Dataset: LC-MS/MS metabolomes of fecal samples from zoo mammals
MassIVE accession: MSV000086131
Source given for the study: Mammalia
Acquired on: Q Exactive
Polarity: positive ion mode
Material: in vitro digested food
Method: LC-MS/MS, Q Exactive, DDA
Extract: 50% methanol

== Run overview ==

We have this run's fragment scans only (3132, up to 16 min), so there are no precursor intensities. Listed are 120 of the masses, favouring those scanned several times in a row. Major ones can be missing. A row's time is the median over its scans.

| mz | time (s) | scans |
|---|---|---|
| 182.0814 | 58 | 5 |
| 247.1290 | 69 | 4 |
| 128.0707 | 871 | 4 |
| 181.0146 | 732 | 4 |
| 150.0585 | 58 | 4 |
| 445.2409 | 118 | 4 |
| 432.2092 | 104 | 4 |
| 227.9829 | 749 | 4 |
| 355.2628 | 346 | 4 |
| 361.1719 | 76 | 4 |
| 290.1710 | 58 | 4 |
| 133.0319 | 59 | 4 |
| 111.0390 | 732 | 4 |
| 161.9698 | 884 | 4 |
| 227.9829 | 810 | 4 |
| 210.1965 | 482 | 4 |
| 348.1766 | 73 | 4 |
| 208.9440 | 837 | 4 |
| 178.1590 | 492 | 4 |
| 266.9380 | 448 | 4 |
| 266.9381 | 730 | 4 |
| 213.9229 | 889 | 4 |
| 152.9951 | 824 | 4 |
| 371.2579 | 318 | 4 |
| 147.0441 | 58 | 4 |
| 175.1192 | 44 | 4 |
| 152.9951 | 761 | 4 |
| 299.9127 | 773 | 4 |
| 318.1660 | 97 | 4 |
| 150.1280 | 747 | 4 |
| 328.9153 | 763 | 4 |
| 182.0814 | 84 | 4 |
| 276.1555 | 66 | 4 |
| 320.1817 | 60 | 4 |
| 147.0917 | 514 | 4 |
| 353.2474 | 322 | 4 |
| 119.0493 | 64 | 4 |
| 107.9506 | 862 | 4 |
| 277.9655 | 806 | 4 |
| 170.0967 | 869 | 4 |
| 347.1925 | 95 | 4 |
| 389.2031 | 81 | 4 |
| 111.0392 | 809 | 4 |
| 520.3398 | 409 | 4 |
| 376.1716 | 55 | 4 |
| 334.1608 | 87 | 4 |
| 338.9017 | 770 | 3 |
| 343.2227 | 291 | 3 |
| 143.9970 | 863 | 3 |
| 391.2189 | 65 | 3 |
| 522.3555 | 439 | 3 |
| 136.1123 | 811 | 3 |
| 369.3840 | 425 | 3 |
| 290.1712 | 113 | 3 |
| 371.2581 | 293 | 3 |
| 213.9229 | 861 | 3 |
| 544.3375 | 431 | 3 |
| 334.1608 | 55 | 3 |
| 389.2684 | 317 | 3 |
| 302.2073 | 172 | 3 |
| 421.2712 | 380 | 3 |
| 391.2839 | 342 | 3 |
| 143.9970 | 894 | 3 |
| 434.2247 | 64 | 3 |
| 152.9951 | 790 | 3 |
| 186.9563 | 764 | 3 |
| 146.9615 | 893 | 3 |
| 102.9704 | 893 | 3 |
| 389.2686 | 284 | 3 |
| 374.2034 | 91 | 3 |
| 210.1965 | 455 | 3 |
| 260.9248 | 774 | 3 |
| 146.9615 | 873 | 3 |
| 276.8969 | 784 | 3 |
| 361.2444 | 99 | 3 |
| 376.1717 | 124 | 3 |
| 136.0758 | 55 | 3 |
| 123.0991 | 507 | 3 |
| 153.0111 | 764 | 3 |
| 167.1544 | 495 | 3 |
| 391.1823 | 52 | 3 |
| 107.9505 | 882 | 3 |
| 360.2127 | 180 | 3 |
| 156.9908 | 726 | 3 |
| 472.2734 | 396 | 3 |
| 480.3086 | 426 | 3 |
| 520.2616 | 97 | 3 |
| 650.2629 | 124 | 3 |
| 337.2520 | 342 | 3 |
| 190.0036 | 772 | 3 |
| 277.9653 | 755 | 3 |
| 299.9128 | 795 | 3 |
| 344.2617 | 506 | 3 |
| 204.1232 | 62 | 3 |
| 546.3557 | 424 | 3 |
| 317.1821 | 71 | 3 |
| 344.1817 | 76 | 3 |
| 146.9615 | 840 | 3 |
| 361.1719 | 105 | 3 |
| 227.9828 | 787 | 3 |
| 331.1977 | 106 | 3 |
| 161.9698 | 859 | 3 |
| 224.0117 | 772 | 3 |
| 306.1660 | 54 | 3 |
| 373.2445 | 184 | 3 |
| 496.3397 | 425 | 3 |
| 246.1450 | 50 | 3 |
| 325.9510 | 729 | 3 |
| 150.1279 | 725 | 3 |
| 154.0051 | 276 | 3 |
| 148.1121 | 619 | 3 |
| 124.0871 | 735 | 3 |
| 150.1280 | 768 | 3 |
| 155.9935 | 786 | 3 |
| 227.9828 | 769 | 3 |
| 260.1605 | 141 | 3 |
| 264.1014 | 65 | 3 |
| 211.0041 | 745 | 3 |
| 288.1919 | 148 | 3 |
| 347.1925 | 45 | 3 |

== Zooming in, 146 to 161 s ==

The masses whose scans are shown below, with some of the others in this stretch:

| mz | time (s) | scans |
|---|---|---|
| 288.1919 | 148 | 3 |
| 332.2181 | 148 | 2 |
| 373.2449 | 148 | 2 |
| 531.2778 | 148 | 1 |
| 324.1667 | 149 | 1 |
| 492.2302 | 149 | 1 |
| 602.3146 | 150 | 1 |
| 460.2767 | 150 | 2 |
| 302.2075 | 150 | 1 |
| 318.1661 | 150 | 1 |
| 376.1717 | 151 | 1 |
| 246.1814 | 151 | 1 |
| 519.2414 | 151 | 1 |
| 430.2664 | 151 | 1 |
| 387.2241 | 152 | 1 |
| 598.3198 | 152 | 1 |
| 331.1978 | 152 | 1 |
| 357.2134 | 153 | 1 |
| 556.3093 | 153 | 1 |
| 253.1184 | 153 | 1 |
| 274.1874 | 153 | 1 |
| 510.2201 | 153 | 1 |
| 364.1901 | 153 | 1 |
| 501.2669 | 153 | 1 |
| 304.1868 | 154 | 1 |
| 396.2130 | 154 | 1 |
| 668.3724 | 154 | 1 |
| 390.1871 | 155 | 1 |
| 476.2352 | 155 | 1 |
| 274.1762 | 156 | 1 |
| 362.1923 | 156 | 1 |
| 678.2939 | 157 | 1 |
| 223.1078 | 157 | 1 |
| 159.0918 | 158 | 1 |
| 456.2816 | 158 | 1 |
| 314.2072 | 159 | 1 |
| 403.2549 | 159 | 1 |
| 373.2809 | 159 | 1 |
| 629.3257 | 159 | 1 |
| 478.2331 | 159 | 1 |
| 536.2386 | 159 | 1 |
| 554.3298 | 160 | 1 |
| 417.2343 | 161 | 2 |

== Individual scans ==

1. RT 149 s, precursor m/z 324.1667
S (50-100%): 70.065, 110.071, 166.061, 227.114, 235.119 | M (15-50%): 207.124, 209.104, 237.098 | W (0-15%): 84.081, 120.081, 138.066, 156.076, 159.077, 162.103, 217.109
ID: Fragment formulas: 235.119 C11H15N4O2+, 227.114 C9H15N4O3+, 166.061 C7H8N3O2+, 110.071 C5H8N3+. Likely CC(NC(=O)C(Cc1cnc[nH]1)NC(=O)C1CCCN1)C(=O)O or a close isomer (C14H21N5O4, [M+H]+).

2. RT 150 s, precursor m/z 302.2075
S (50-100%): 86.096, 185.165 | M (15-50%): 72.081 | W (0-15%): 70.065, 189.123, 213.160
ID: Fragments: 185.165 C10H21N2O+, 86.096 C5H12N+. [M+H]+ of C14H27N3O4; a weak lead is Ile-Val-Ala, CCC(C)C(N)C(=O)NC(C(=O)NC(C)C(=O)O)C(C)C or something close to it. Class: Polypeptides.
Possible structures for C14H27N3O4 [M+H]+ (probability): Ile-Val-Ala, CCC(C)C(N)C(=O)NC(C(=O)NC(C)C(=O)O)C(C)C (24%); Val-Ile-Ala, CCC(C)C(NC(=O)C(N)C(C)C)C(=O)NC(C)C(=O)O (4%); Leu-Val-Ala, CC(C)CC(N)C(=O)NC(C(=O)NC(C)C(=O)O)C(C)C (3%); not listed (69%)

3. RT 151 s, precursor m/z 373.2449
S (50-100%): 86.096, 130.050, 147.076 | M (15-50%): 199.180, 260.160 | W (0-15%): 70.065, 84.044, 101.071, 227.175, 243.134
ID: Assigned product ions: 147.076 C5H11N2O3+, 86.096 C5H12N+. Likely formula C17H32N4O5 ([M+H]+, ion C17H33N4O5+). Class: Polypeptides.
Possible structures for C17H32N4O5 [M+H]+ (probability): Leu-Leu-Gln, CC(C)CC(N)C(=O)NC(CC(C)C)C(=O)NC(CCC(N)=O)C(=O)O (12%); Ile-Ile-Gln, CCC(C)C(N)C(=O)NC(C(=O)NC(CCC(N)=O)C(=O)O)C(C)CC (9%); Leu-Ile-Gln, CCC(C)C(NC(=O)C(N)CC(C)C)C(=O)NC(CCC(N)=O)C(=O)O (8%); Ile-Leu-Gln, CCC(C)C(N)C(=O)NC(CC(C)C)C(=O)NC(CCC(N)=O)C(=O)O (7%); not listed (64%)

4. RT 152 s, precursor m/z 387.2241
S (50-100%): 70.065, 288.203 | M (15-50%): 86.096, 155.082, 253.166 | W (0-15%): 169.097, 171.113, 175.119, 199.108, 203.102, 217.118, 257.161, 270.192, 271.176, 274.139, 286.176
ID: Assigned product ions: 253.166 C12H21N4O2+, 155.082 C7H11N2O2+, 86.096 C5H12N+, 70.065 C4H8N+. Likely formula C17H30N4O6 ([M+H]+, ion C17H31N4O6+). Class: Polypeptides.

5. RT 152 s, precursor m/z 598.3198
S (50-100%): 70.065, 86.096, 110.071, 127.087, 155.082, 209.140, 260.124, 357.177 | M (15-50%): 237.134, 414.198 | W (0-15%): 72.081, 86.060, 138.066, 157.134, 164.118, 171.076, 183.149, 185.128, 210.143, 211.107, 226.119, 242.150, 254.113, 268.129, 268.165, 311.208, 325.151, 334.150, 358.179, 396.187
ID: Fragment formulas: 357.177 C15H25N4O6+, 155.082 C7H11N2O2+. Likely formula C26H43N7O9 ([M+H]+, ion C26H44N7O9+).

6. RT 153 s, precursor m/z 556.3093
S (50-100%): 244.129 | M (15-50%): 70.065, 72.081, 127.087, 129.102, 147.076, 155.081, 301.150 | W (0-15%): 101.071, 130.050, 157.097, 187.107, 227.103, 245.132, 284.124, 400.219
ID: Fragments: 301.150 C12H21N4O5+, 244.129 C10H18N3O4+, 155.081 C7H11N2O2+, 147.076 C5H11N2O3+, 72.081 C4H10N+, 70.065 C4H8N+. Likely formula C24H41N7O8 ([M+H]+, ion C24H42N7O8+).

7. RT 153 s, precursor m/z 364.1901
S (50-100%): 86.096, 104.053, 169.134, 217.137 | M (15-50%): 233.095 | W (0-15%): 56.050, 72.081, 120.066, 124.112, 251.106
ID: Peaks explained: 217.137 C10H21N2OS+, 169.134 C9H17N2O+, 104.053 C4H10NS+, 86.096 C5H12N+. Likely formula C15H29N3O5S ([M+H]+, ion C15H30N3O5S+).

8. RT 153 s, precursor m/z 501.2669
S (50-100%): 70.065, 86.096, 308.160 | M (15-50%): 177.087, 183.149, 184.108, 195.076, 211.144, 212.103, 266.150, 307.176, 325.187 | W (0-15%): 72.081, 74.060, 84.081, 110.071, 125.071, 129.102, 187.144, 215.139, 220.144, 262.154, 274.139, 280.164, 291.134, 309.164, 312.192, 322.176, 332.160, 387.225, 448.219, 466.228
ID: Likely formula C21H36N6O8 ([M+H]+, ion C21H37N6O8+). Class: Carboxylic acids and derivatives. A better scan would help confirm this.

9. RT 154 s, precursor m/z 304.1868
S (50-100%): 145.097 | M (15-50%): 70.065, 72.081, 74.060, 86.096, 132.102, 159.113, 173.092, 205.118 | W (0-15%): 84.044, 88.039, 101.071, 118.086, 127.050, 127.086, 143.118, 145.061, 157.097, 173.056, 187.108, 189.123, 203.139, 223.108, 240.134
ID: Fragment formulas: 145.097 C6H13N2O2+, 72.081 C4H10N+. Likely formula C13H25N3O5 ([M+H]+, ion C13H26N3O5+).
Possible structures for C13H25N3O5 [M+H]+ (probability): Thr-Ala-Ile, CCC(C)C(NC(=O)C(C)NC(=O)C(N)C(C)O)C(=O)O (7%); Thr-Ala-Leu, CC(C)CC(NC(=O)C(C)NC(=O)C(N)C(C)O)C(=O)O (3%); not listed (90%)

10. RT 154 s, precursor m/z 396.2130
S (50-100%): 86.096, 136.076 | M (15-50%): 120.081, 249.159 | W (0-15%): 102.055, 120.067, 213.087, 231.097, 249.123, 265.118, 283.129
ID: Assigned ions: 136.076 C8H10NO+, 86.096 C5H12N+. [M+H]+ of C19H29N3O6; a weak lead is Leu-Tyr-Thr, CC(C)CC(N)C(=O)NC(Cc1ccc(O)cc1)C(=O)NC(C(=O)O)C(C)O or something close to it.

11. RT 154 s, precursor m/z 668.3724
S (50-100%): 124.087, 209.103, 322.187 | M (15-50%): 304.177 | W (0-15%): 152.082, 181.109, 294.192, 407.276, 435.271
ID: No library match. Candidate ion formulas, none certain: C29H50N9O9+ 0.14. Small ions: 152.082 C7H10N3O+, 124.087 C6H10N3+.

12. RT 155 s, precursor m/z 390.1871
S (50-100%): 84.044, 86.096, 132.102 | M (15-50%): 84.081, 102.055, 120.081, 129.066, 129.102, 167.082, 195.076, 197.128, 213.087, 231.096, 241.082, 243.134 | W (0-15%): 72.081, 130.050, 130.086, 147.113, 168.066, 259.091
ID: Fragment formulas: 213.087 C9H13N2O4+, 195.076 C9H11N2O3+, 132.102 C6H14NO2+, 102.055 C4H8NO2+, 86.096 C5H12N+, 84.044 C4H6NO+. [M+H]+ of C16H27N3O8; a weak lead is Glu-Glu-Leu, CC(C)CC(NC(=O)C(CCC(=O)O)NC(=O)C(N)CCC(=O)O)C(=O)O or something close to it.
Possible structures for C16H27N3O8 [M+H]+ (probability): Glu-Glu-Leu, CC(C)CC(NC(=O)C(CCC(=O)O)NC(=O)C(N)CCC(=O)O)C(=O)O (34%); Glu-Glu-Ile, CCC(C)C(NC(=O)C(CCC(=O)O)NC(=O)C(N)CCC(=O)O)C(=O)O (10%); not listed (56%)

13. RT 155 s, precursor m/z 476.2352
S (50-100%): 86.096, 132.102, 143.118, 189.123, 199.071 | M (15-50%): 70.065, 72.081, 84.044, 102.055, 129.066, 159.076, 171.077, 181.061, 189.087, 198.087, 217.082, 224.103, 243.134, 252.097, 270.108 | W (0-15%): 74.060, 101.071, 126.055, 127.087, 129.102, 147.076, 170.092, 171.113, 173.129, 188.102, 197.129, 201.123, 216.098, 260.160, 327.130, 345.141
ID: Likely formula C19H33N5O9 ([M+H]+, ion C19H34N5O9+). A better scan would help confirm this.

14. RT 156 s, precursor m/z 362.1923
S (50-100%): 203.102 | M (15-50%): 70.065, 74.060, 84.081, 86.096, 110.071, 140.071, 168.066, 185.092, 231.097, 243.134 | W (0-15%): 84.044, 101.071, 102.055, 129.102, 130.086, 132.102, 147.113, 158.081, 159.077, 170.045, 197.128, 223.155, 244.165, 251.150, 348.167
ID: Assigned ions: 203.102 C8H15N2O4+, 110.071 C5H8N3+, 70.065 C4H8N+. Likely formula C15H27N3O7 ([M+H]+, ion C15H28N3O7+). Class: Polypeptides.
Possible structures for C15H27N3O7 [M+H]+ (probability): Thr-Glu-Leu, CC(C)CC(NC(=O)C(CCC(=O)O)NC(=O)C(N)C(C)O)C(=O)O (25%); Thr-Glu-Ile, CCC(C)C(NC(=O)C(CCC(=O)O)NC(=O)C(N)C(C)O)C(=O)O (9%); not listed (66%)

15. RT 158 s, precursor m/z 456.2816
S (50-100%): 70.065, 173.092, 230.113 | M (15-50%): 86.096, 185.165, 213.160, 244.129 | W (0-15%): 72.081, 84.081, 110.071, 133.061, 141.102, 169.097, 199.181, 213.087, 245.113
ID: Assigned product ions: 173.092 C7H13N2O3+, 70.065 C4H8N+. Ion formula probably C21H38N5O6+.

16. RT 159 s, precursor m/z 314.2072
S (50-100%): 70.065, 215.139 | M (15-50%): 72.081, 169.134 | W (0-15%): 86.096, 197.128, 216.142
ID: Assigned product ions: 215.139 C10H19N2O3+, 169.134 C9H17N2O+, 72.081 C4H10N+, 70.065 C4H8N+. Likely formula C15H27N3O4 ([M+H]+, ion C15H28N3O4+). Class: Carboxylic acids and derivatives.
Possible structures for C15H27N3O4 [M+H]+ (probability): Val-Pro-Val, CC(C)C(N)C(=O)N1CCCC1C(=O)NC(C(=O)O)C(C)C (22%); Pro-Val-Val, CC(C)C(NC(=O)C(NC(=O)C1CCCN1)C(C)C)C(=O)O (8%); Val-Val-Pro, CC(C)C(N)C(=O)NC(C(=O)N1CCCC1C(=O)O)C(C)C (6%); not listed (64%)

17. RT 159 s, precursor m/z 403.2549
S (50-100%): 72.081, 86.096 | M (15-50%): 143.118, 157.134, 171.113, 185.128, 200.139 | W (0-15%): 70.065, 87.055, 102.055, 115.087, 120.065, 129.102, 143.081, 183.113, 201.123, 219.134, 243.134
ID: Assigned ions: 185.128 C9H17N2O2+, 171.113 C8H15N2O2+, 157.134 C8H17N2O+, 143.118 C7H15N2O+, 86.096 C5H12N+, 72.081 C4H10N+. Likely formula C18H34N4O6 ([M+H]+, ion C18H35N4O6+). Class: Polypeptides.

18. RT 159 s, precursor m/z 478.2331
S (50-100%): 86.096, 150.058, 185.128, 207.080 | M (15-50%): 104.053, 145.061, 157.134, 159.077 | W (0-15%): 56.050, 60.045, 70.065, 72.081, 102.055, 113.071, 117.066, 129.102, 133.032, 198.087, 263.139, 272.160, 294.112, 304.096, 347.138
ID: Assigned ions: 185.128 C9H17N2O2+, 157.134 C8H17N2O+, 150.058 C5H12NO2S+, 145.061 C5H9N2O3+, 104.053 C4H10NS+, 86.096 C5H12N+. Likely formula C19H35N5O7S ([M+H]+, ion C19H36N5O7S+). Class: Polypeptides.
Possible structures for C19H35N5O7S [M+H]+ (probability): CSCCC(NC(=O)CNC(=O)C(CO)NC(=O)C(C)NC(=O)C(N)CC(C)C)C(=O)O (in silico) (10%); not listed (90%)

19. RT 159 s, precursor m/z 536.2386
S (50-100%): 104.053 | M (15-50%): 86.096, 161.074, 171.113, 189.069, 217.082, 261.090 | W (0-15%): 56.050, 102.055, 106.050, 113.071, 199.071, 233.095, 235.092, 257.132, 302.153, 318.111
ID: Likely formula C21H37N5O9S ([M+H]+, ion C21H38N5O9S+).

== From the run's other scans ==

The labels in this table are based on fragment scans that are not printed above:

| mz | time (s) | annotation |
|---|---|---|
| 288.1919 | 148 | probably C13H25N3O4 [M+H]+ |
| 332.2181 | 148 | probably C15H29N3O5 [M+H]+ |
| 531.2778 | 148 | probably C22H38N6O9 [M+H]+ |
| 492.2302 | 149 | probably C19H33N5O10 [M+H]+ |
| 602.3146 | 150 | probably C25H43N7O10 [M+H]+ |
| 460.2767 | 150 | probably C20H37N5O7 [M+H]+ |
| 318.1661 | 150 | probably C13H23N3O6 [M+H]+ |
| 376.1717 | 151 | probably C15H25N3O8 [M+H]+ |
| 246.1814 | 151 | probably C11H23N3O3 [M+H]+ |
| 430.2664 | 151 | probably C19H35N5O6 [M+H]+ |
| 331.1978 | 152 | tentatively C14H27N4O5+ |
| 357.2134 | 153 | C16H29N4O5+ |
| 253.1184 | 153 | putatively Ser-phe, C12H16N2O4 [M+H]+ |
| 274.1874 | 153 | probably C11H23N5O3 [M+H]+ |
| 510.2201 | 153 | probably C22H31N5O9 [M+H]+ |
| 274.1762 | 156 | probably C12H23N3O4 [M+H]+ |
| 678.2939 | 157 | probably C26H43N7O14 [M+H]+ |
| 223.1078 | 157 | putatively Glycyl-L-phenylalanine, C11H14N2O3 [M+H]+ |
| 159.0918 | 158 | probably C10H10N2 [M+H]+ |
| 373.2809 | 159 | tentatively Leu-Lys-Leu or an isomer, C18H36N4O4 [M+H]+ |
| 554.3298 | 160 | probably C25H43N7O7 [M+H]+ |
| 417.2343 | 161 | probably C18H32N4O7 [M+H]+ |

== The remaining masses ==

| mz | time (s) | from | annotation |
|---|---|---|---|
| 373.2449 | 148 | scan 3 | probably C17H32N4O5 [M+H]+ |
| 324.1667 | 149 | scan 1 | likely CC(NC(=O)C(Cc1cnc[nH]1)NC(=O)C1CCCN1)C(=O)O or an isomer, C14H21N5O4 [M+H]+ |
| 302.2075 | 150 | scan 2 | tentatively Ile-Val-Ala or an isomer, C14H27N3O4 [M+H]+ |
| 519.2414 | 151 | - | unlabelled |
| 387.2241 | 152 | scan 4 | probably C17H30N4O6 [M+H]+ |
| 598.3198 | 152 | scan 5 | probably C26H43N7O9 [M+H]+ |
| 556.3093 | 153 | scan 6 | probably C24H41N7O8 [M+H]+ |
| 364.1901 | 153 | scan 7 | probably C15H29N3O5S [M+H]+ |
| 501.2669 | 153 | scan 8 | probably C21H36N6O8 [M+H]+ |
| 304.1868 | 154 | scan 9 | probably C13H25N3O5 [M+H]+ |
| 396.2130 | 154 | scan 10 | tentatively Leu-Tyr-Thr or an isomer, C19H29N3O6 [M+H]+ |
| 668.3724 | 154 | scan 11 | unlabelled |
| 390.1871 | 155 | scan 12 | tentatively Glu-Glu-Leu or an isomer, C16H27N3O8 [M+H]+ |
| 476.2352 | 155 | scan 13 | probably C19H33N5O9 [M+H]+ |
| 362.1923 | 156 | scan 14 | probably C15H27N3O7 [M+H]+ |
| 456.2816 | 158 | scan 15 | tentatively C21H38N5O6+ |
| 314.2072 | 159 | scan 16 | probably C15H27N3O4 [M+H]+ |
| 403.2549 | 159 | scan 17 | probably C18H34N4O6 [M+H]+ |
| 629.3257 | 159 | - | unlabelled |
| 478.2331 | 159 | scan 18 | probably C19H35N5O7S [M+H]+ |
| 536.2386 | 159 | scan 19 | probably C21H37N5O9S [M+H]+ |